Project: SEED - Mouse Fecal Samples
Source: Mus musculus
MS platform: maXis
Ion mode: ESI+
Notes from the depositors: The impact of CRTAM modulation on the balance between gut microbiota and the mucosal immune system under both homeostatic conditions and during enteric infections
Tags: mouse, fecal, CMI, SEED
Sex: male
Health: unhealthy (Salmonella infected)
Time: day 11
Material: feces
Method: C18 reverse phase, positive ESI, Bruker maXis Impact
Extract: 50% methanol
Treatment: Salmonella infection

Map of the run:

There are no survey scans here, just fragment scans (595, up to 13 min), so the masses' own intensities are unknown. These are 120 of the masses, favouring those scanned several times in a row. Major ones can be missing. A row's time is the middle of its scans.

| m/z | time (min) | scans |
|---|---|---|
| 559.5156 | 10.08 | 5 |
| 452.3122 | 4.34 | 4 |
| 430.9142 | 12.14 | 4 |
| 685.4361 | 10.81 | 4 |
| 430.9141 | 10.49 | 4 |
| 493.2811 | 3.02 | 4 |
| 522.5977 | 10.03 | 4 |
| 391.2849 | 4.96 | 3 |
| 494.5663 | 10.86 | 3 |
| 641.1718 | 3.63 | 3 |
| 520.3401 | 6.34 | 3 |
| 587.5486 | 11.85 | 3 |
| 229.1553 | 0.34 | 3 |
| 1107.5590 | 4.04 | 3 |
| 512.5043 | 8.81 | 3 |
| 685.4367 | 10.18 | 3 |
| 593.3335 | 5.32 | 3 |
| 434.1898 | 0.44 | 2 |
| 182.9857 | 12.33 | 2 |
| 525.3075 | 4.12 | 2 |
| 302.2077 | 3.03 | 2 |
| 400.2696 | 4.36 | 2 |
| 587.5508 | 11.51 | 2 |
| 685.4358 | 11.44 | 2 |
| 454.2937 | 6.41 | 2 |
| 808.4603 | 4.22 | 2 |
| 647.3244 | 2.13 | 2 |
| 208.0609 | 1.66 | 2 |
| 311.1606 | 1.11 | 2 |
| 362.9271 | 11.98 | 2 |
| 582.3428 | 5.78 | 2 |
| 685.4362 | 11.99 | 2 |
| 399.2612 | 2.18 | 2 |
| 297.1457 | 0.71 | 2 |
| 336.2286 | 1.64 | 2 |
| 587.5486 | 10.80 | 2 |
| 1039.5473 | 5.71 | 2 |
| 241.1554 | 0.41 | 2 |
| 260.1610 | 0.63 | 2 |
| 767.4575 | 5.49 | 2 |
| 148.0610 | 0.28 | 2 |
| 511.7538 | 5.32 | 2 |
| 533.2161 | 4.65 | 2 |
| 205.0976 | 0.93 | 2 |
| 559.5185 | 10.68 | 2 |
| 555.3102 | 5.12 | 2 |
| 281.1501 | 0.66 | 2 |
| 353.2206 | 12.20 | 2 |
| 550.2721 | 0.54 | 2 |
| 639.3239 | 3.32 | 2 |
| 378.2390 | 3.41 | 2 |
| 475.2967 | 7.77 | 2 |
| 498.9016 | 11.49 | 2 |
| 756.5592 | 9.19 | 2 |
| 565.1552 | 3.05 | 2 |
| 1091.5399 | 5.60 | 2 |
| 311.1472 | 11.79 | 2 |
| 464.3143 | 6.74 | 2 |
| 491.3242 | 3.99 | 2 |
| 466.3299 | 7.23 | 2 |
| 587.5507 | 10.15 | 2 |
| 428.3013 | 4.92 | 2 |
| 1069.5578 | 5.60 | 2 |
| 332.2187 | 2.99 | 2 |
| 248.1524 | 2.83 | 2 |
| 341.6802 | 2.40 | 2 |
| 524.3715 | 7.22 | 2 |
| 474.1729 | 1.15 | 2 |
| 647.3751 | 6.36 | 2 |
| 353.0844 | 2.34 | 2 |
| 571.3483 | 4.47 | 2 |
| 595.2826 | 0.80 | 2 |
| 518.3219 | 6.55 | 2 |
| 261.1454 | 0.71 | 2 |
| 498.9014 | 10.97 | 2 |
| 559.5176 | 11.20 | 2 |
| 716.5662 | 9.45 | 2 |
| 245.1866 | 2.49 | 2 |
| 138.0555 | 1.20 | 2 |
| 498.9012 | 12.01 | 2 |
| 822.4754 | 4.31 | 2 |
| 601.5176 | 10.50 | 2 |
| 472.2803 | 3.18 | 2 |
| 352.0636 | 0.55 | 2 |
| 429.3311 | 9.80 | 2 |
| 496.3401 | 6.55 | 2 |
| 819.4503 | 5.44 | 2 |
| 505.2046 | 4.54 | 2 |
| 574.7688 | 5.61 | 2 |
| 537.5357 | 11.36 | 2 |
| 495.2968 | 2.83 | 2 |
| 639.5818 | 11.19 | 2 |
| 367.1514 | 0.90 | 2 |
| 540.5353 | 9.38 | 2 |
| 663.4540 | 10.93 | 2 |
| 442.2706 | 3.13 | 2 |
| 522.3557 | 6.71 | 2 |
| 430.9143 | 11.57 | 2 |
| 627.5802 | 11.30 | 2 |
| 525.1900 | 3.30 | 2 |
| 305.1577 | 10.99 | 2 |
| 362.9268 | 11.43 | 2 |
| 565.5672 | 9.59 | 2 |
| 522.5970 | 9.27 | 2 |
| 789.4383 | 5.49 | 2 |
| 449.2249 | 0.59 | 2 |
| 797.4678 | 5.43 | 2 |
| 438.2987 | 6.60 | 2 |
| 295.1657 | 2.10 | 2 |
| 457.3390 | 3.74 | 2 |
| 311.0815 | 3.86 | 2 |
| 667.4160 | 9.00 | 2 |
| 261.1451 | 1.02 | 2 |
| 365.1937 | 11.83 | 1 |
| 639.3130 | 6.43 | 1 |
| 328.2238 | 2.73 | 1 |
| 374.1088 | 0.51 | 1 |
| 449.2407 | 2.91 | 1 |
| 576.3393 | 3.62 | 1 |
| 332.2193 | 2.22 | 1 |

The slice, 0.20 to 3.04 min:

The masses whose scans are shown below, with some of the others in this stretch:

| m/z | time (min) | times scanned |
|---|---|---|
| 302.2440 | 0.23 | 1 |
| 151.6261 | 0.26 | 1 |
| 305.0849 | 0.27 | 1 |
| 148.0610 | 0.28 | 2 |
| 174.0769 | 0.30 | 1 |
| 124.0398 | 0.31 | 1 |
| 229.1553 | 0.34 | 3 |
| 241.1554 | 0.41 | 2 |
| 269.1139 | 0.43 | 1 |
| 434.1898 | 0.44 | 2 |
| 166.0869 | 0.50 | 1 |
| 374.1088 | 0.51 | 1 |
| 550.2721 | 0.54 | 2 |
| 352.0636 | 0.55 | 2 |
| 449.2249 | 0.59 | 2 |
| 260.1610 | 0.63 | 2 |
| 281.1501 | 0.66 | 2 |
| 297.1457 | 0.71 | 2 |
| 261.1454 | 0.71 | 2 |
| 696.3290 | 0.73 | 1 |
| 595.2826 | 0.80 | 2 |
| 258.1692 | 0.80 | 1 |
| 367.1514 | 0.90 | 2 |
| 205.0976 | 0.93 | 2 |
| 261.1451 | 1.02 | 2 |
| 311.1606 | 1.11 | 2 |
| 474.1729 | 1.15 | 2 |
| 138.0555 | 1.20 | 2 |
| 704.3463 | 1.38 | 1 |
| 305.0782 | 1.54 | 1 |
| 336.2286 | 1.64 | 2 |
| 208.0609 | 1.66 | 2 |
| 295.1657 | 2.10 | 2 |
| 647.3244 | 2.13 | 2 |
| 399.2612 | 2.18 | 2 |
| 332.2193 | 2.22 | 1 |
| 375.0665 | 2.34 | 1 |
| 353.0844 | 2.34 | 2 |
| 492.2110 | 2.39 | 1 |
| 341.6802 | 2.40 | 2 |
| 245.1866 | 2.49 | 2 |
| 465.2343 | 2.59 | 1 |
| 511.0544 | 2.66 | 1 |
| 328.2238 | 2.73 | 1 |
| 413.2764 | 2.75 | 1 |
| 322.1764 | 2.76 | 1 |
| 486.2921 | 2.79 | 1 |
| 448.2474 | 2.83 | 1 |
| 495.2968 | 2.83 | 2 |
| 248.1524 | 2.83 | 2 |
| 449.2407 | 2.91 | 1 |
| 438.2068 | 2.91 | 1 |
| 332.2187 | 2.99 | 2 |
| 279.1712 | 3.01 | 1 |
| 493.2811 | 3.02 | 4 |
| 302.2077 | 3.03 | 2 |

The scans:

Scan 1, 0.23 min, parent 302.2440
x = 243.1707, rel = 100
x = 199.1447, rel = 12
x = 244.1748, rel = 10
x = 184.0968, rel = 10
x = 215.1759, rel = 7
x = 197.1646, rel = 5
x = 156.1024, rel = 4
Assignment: Best ion formula, uncertain: C15H32N3O3+.
Peak formulas, by exact mass:
156.1024 C8H14NO2+ (C7H18N2O lost)
197.1646 C11H21N2O+ (C4H11NO2 lost)
199.1447 C10H19N2O2+ (C5H13NO lost)
215.1759 C11H23N2O2+ (C4H9NO lost)
243.1707 C12H23N2O3+ (C3H9N lost)

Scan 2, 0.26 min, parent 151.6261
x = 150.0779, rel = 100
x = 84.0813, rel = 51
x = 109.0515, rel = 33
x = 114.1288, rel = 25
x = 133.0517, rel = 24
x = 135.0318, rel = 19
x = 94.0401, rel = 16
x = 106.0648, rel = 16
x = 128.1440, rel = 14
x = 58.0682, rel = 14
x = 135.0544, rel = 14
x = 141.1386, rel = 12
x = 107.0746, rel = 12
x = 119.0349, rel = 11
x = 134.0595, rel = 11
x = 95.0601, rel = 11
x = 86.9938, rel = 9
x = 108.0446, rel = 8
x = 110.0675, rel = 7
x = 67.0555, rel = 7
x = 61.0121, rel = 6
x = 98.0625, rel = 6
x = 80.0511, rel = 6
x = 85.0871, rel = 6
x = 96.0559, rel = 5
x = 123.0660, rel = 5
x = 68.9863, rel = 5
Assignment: No confident match or formula.

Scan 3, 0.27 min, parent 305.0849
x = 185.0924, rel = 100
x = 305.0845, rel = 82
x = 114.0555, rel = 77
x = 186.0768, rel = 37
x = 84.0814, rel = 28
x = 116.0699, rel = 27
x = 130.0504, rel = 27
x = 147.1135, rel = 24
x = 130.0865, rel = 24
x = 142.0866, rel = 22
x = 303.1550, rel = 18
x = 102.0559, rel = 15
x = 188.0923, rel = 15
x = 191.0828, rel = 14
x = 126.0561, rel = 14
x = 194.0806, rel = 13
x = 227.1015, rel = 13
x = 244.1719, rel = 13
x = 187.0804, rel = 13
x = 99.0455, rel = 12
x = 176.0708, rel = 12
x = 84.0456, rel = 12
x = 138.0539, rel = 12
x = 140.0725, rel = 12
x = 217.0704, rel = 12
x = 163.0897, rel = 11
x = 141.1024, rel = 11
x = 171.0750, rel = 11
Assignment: By mass alone: 130.0504 C5H8NO3+, 126.0561 C6H8NO2+, 114.0555 C5H8NO2+, 102.0559 C4H8NO2+, 84.0814 C5H10N+. Possible markers: 84.0814 (lysine or pipecolate immonium).

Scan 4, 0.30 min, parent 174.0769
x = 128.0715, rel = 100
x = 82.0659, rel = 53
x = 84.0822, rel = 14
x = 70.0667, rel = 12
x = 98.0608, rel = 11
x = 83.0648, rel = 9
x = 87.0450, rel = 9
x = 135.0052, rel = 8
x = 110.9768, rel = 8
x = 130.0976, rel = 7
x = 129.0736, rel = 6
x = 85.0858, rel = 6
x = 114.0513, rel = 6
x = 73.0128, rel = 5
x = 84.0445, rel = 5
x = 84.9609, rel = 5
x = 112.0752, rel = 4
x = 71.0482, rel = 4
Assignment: Precursor loses CH2O2 to 128.0715. Formula candidates: C7H12NO4+, score 0.84. If right, neutral C7H11NO4, [M+H]+. If C7H12NO4+: assigned product ions: 128.0715 C6H10NO2+, 112.0752 C6H10NO+, 98.0608 C5H8NO+, 87.0450 C4H7O2+, 84.0445 C4H6NO+, 82.0659 C5H8N+. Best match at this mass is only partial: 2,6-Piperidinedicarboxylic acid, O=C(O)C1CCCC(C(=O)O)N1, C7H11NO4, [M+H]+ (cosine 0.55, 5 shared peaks).

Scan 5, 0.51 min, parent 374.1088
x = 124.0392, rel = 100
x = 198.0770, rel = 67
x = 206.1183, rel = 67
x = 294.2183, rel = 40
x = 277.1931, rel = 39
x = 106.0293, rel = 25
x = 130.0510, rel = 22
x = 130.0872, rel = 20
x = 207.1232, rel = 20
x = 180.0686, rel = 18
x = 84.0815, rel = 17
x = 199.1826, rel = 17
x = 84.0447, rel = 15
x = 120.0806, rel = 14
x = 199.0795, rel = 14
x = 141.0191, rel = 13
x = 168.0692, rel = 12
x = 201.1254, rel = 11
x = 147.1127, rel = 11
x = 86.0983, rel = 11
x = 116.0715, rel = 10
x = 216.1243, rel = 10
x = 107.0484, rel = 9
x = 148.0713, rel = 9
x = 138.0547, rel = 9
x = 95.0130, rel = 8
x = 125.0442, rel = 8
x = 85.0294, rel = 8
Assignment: Best ion formula, uncertain: C15H20NO10+.
Peak formulas, by exact mass:
84.0447 C4H6NO+
84.0815 C5H10N+
85.0294 C4H5O2+
95.0130 C5H3O2+
106.0293 C6H4NO+
116.0715 C5H10NO2+
120.0806 C8H10N+
124.0392 C6H6NO2+
130.0510 C5H8NO3+
130.0872 C6H12NO2+
138.0547 C7H8NO2+
141.0191 C6H5O4+
198.0770 C9H12NO4+ (C6H8O6 lost)
206.1183 C12H16NO2+ (C3H4O8 lost)

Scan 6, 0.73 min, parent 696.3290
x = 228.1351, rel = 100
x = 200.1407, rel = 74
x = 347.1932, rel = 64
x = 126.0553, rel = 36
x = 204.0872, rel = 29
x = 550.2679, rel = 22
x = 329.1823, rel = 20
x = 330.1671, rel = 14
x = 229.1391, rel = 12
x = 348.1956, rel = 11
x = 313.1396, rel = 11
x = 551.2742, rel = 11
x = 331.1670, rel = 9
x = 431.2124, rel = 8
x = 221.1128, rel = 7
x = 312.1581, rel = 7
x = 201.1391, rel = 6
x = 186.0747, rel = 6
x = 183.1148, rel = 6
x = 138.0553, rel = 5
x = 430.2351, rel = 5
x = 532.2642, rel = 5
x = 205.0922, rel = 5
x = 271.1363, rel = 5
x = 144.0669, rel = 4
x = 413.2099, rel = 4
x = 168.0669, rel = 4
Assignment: Ion C28H50N5O15+, likely [M+H]+ of C28H49N5O15; structure open.
Structure candidates for C28H49N5O15 [M+H]+, most likely first:
0.12 CC(=O)NC1C(NC(=O)CC(N)C(=O)NC(CC(C)C)C(=O)NC(C(=O)O)C(C)OC2OC(C)C(O)C(O)C2O)OC(CO)C(O)C1O (in silico)
0.88 none of these
Peak formulas, by exact mass:
126.0553 C6H8NO2+
138.0553 C7H8NO2+
144.0669 C6H10NO3+
168.0669 C8H10NO3+
200.1407 C9H18N3O2+
201.1391 C13H17N2+
204.0872 C8H14NO5+
228.1351 C10H18N3O3+
313.1396 C14H21N2O6+
330.1671 C14H24N3O6+
331.1670 C18H23N2O4+
347.1932 C14H27N4O6+
550.2679 C26H38N4O9+•

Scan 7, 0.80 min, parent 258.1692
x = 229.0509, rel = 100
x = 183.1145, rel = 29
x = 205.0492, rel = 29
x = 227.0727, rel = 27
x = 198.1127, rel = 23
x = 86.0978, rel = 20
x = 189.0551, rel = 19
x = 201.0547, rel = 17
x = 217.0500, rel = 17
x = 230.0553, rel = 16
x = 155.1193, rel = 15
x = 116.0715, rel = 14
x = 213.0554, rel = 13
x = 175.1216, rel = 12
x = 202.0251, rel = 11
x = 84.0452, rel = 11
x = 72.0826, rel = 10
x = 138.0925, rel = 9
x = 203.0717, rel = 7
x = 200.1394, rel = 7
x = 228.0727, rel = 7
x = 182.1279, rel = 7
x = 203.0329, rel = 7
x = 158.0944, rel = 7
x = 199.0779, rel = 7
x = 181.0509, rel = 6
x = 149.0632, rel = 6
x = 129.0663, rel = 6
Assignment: Best ion formula, uncertain: C13H24NO4+. The call may need more than this one scan. Some main peaks are unassigned, so the spectrum may be mixed.

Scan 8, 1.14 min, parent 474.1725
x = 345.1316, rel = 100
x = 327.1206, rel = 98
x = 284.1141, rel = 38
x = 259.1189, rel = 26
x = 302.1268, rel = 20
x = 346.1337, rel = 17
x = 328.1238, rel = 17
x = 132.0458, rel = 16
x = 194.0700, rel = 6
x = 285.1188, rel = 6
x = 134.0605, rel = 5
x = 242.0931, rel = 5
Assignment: Likely Folinic acid, Nc1nc(=O)c2c([nH]1)NCC(CNc1ccc(C(=O)NC(CCC(=O)O)C(=O)O)cc1)N2C=O (C20H23N7O7, [M+H]+). Class: Carboxylic acids and derivatives.
Structure candidates for C20H23N7O7 [M+H]+, most likely first:
0.75 Folinic acid, Nc1nc(=O)c2c([nH]1)NCC(CNc1ccc(C(=O)NC(CCC(=O)O)C(=O)O)cc1)N2C=O
0.05 CN1C(=O)c2nc(N)nc(=O)n2CC1CNc1ccc(C(=O)NC(CCC(=O)O)C(=O)O)cc1
0.03 10-Formyltetrahydrofolate, Nc1nc2c(c(=O)[nH]1)NC(CN(C=O)c1ccc(C(=O)NC(CCC(=O)O)C(=O)O)cc1)CN2
0.17 none of these
Peak formulas, by exact mass:
132.0458 C8H6NO+
134.0605 C8H8NO+
242.0931 C13H12N3O2+
302.1268 C14H16N5O3+ (C6H8N2O4 lost)
345.1316 C15H17N6O4+ (C5H7NO3 lost)

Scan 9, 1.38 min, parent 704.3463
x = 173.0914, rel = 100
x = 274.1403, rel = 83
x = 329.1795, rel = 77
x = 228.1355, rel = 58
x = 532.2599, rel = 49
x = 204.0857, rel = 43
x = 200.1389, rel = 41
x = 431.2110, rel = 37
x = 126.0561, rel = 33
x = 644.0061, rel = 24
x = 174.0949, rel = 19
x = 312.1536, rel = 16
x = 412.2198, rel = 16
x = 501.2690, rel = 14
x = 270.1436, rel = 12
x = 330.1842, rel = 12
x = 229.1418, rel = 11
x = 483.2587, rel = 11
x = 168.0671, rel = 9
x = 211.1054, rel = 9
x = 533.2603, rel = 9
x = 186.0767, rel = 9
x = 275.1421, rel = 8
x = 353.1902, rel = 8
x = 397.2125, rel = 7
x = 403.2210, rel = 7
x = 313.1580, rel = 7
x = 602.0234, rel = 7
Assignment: Ion C29H50N7O13+, likely [M+H]+ of C29H49N7O13; structure open. Class: Carboxylic acids and derivatives.
Peak formulas, by exact mass:
126.0561 C6H8NO2+
168.0671 C8H10NO3+
186.0767 C8H12NO4+
228.1355 C10H18N3O3+
274.1403 C11H20N3O5+
329.1795 C9H25N6O7+
403.2210 C17H31N4O7+
431.2110 C13H31N6O10+
501.2690 C21H37N6O8+
532.2599 C17H38N7O12+ (C12H12O lost)

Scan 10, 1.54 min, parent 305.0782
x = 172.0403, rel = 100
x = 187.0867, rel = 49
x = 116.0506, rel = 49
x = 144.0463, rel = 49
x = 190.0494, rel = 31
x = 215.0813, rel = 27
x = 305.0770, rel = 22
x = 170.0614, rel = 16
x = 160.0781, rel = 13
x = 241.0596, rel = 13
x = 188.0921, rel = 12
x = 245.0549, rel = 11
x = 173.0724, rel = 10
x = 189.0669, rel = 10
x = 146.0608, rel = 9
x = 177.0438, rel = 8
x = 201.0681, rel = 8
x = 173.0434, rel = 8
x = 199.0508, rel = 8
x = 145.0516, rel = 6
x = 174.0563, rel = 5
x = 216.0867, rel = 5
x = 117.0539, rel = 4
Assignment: Tentatively 2-(2-oxo-1,2-dihydroquinoline-4-carboxamido)succinic acid, O=C(O)CC(NC(=O)c1cc(O)nc2ccccc12)C(=O)O or a related isomer (C14H12N2O6, [M+H]+). Class: Carboxylic acids and derivatives.
Structure candidates for C14H12N2O6 [M+H]+, most likely first:
0.30 2-(2-oxo-1,2-dihydroquinoline-4-carboxamido)succinic acid, O=C(O)CC(NC(=O)c1cc(O)nc2ccccc12)C(=O)O
0.70 none of these
Peak formulas, by exact mass:
116.0506 C8H6N+ (C6H7NO6 lost)
146.0608 C9H8NO+ (C5H5NO5 lost)
170.0614 C11H8NO+ (C3H5NO5 lost)
172.0403 C10H6NO2+ (C4H7NO4 lost)
173.0724 C10H9N2O+ (C4H4O5 lost)
174.0563 C10H8NO2+ (C4H5NO4 lost)
187.0867 C11H11N2O+ (C3H2O5 lost)
189.0669 C10H9N2O2+ (C4H4O4 lost)
199.0508 C11H7N2O2+ (C3H6O4 lost)
215.0813 C12H11N2O2+ (C2H2O4 lost)
241.0596 C10H11NO6+•
305.0770 C14H13N2O6+ (precursor)

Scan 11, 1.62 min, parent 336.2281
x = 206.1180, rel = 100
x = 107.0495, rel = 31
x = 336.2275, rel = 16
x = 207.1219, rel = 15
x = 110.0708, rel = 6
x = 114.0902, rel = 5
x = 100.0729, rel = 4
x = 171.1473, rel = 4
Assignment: By mass alone: 107.0495 C7H7O+. Formula candidates: C18H30N3O3+, score 0.15.

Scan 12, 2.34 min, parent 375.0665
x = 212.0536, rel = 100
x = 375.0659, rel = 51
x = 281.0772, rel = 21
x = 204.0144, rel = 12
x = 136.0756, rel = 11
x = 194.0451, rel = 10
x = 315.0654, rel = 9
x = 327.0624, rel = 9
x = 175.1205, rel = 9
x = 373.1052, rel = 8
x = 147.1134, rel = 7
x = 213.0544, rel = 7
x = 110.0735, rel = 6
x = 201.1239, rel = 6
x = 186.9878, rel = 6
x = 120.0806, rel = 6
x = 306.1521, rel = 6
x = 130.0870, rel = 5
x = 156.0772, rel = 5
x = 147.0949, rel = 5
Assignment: By mass alone: 156.0772 C6H10N3O2+, 147.1134 C6H15N2O2+, 130.0870 C6H12NO2+, 120.0806 C8H10N+.

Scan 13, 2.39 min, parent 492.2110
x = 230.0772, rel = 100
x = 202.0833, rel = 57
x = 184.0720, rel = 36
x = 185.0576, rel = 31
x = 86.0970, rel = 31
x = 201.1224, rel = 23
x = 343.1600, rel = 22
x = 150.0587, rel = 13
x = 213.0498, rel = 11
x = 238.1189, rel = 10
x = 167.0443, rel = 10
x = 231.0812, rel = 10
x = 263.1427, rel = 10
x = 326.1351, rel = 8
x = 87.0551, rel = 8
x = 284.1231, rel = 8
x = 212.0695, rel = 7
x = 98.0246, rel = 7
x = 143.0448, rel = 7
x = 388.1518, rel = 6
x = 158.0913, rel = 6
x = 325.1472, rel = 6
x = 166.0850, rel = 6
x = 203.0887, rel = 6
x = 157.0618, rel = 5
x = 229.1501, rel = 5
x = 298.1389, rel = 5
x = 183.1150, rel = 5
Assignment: By mass alone: 143.0448 C5H7N2O3+, 98.0246 C4H4NO2+, 87.0551 C3H7N2O+, 86.0970 C5H12N+.

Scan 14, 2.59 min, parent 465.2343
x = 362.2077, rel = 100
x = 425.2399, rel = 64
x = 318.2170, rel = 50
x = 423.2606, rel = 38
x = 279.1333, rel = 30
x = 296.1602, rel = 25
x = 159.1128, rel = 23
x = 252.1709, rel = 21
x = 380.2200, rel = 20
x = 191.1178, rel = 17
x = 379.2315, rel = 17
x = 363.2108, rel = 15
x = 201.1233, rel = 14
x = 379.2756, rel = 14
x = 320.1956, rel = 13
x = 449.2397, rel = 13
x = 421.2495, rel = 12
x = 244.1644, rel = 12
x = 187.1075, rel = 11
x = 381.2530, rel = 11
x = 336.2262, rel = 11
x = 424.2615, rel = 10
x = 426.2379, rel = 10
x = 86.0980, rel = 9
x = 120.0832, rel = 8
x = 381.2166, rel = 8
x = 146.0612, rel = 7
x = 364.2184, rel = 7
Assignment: Not annotated.

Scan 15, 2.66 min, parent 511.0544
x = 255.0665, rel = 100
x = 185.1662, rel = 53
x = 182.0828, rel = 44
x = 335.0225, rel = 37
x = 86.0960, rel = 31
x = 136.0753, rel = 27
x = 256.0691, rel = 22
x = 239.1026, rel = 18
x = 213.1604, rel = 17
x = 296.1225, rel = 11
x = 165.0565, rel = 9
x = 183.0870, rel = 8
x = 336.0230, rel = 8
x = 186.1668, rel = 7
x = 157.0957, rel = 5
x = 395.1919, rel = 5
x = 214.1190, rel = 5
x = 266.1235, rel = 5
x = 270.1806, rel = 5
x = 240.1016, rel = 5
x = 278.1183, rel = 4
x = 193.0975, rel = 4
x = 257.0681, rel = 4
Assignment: Precursor loses C6H8O6 to 335.0225. By mass alone: 86.0960 C5H12N+. Possible markers: 86.0960 (leucine or isoleucine immonium).

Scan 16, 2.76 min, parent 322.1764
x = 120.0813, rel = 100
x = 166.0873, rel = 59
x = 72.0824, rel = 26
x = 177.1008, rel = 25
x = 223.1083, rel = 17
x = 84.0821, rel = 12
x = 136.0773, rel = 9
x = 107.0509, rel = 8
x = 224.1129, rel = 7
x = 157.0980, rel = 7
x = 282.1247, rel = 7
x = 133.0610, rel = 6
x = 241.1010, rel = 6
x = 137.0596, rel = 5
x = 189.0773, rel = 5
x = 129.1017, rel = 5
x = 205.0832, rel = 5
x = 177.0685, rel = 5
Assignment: Tentatively Val-Gly-Phe, CC(C)C(N)C(=O)NCC(=O)NC(Cc1ccccc1)C(=O)O or a related isomer (C16H23N3O4, [M+H]+). Class: Polypeptides.
Peak formulas, by exact mass:
120.0813 C8H10N+
133.0610 C4H9N2O3+ (C12H15NO lost)
137.0596 C8H9O2+ (C8H15N3O2 lost)
157.0980 C7H13N2O2+ (C9H11NO2 lost)
166.0873 C9H12NO2+ (C7H12N2O2 lost)
223.1083 C11H15N2O3+ (C5H9NO lost)

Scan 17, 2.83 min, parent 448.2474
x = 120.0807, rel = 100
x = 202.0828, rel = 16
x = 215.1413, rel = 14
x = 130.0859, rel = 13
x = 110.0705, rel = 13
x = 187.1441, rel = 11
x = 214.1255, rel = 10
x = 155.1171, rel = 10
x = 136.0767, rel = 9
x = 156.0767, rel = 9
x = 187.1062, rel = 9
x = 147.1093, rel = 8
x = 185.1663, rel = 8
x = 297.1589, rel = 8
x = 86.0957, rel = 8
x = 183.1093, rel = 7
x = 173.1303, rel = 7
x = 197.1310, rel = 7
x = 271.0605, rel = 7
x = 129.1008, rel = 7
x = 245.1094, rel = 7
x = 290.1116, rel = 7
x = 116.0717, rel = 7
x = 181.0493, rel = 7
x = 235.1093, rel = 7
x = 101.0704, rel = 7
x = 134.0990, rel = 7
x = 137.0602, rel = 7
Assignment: By mass alone: 156.0767 C6H10N3O2+, 136.0767 C8H10NO+, 120.0807 C8H10N+, 116.0717 C5H10NO2+. Possible markers: 120.0807 (phenylalanine immonium).

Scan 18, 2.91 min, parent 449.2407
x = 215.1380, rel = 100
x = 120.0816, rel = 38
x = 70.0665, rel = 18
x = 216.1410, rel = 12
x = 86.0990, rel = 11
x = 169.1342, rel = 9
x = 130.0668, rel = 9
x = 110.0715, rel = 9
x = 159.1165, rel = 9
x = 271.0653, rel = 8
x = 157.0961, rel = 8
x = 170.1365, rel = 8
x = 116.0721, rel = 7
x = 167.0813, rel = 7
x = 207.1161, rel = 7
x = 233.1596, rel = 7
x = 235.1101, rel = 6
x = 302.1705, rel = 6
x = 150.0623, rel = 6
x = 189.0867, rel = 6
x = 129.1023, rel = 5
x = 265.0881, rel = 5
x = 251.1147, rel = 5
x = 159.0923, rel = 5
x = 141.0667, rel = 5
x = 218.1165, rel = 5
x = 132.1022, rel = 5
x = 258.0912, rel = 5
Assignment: Best ion formula, uncertain: C22H33N4O6+. A better scan would help confirm this.

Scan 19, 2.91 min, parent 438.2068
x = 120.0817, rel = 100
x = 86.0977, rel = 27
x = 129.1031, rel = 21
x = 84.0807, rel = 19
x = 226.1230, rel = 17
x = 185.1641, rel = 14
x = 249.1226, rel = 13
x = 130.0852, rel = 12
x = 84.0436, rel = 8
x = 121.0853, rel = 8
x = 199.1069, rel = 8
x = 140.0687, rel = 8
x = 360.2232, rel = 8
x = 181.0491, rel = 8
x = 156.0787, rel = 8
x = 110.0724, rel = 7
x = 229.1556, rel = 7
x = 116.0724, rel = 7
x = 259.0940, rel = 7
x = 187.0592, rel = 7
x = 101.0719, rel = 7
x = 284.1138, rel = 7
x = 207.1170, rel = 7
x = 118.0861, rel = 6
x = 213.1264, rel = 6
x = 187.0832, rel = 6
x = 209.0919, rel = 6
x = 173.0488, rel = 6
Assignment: By mass alone: 129.1031 C6H13N2O+, 120.0817 C8H10N+, 118.0861 C5H12NO2+, 101.0719 C4H9N2O+, 84.0807 C5H10N+. Possible markers: 120.0817 (phenylalanine immonium), 84.0807 (lysine or pipecolate immonium).

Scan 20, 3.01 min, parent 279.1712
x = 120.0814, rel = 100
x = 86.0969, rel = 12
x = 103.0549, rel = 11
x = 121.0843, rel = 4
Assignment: Tentatively H-Phe-Leu-OH, CC(C)CC(NC(=O)C(N)Cc1ccccc1)C(=O)O or a related isomer (C15H22N2O3, [M+H]+). Class: Carboxylic acids and derivatives.
Peak formulas, by exact mass:
86.0969 C5H12N+ (C10H11NO3 lost)
103.0549 C8H7+ (C7H16N2O3 lost)
120.0814 C8H10N+ (C7H13NO3 lost)

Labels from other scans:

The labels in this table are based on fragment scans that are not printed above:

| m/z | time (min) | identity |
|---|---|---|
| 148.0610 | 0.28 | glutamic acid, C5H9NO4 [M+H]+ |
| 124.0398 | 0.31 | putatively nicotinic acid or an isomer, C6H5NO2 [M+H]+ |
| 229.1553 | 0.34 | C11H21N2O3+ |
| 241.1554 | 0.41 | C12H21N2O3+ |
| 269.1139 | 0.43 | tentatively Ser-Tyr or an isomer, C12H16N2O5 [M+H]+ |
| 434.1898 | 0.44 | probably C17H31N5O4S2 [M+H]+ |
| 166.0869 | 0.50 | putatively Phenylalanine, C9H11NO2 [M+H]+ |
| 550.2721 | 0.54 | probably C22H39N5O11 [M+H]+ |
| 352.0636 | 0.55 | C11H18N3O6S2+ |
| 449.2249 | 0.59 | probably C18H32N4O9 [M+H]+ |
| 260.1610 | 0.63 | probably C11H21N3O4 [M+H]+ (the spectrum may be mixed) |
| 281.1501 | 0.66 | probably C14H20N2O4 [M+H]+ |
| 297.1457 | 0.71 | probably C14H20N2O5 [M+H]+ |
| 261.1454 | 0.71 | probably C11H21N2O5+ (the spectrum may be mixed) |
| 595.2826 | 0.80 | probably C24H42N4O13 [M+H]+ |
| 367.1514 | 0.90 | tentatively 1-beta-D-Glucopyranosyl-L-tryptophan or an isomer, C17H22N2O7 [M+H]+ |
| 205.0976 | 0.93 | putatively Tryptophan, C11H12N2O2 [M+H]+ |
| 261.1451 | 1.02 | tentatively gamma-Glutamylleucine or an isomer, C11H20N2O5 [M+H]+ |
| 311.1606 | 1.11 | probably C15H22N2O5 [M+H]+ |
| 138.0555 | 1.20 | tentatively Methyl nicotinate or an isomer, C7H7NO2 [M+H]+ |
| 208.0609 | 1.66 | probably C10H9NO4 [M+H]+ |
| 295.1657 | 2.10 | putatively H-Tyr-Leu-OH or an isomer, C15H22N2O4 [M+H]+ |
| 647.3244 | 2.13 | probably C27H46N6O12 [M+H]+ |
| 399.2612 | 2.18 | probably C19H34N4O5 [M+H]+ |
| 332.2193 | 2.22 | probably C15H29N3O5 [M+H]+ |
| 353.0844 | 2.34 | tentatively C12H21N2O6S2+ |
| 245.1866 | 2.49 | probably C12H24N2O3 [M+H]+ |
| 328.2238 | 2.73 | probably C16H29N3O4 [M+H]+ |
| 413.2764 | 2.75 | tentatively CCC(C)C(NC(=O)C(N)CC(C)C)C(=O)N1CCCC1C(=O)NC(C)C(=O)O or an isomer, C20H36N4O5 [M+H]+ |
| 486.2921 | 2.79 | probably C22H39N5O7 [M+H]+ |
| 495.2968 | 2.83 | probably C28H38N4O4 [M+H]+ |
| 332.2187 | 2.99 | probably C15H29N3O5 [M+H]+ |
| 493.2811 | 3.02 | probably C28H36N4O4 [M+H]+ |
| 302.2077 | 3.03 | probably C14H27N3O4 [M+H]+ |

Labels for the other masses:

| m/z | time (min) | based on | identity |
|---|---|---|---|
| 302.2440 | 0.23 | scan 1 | tentatively C15H32N3O3+ |
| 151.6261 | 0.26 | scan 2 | unassigned |
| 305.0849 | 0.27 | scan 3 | unassigned |
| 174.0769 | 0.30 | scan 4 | unassigned |
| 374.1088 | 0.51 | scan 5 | tentatively C15H20NO10+ |
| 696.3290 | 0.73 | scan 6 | probably C28H49N5O15 [M+H]+ |
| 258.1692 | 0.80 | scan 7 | tentatively C13H24NO4+ (the spectrum may be mixed) |
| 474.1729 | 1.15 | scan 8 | likely Folinic acid, C20H23N7O7 [M+H]+ |
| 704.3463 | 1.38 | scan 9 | probably C29H49N7O13 [M+H]+ |
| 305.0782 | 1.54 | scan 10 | tentatively 2-(2-oxo-1,2-dihydroquinoline-4-carboxamido)succinic acid or an isomer, C14H12N2O6 [M+H]+ |
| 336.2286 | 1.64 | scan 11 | unassigned |
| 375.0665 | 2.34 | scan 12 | unassigned |
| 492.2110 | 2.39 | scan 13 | unassigned |
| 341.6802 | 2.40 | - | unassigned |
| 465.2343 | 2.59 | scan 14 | unassigned |
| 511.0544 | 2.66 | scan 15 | unassigned |
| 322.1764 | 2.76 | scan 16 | tentatively Val-Gly-Phe or an isomer, C16H23N3O4 [M+H]+ |
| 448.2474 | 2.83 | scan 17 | unassigned |
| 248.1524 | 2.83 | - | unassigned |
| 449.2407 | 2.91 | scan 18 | tentatively C22H33N4O6+ |
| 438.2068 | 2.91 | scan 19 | unassigned |
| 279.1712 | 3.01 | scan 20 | tentatively H-Phe-Leu-OH or an isomer, C15H22N2O3 [M+H]+ |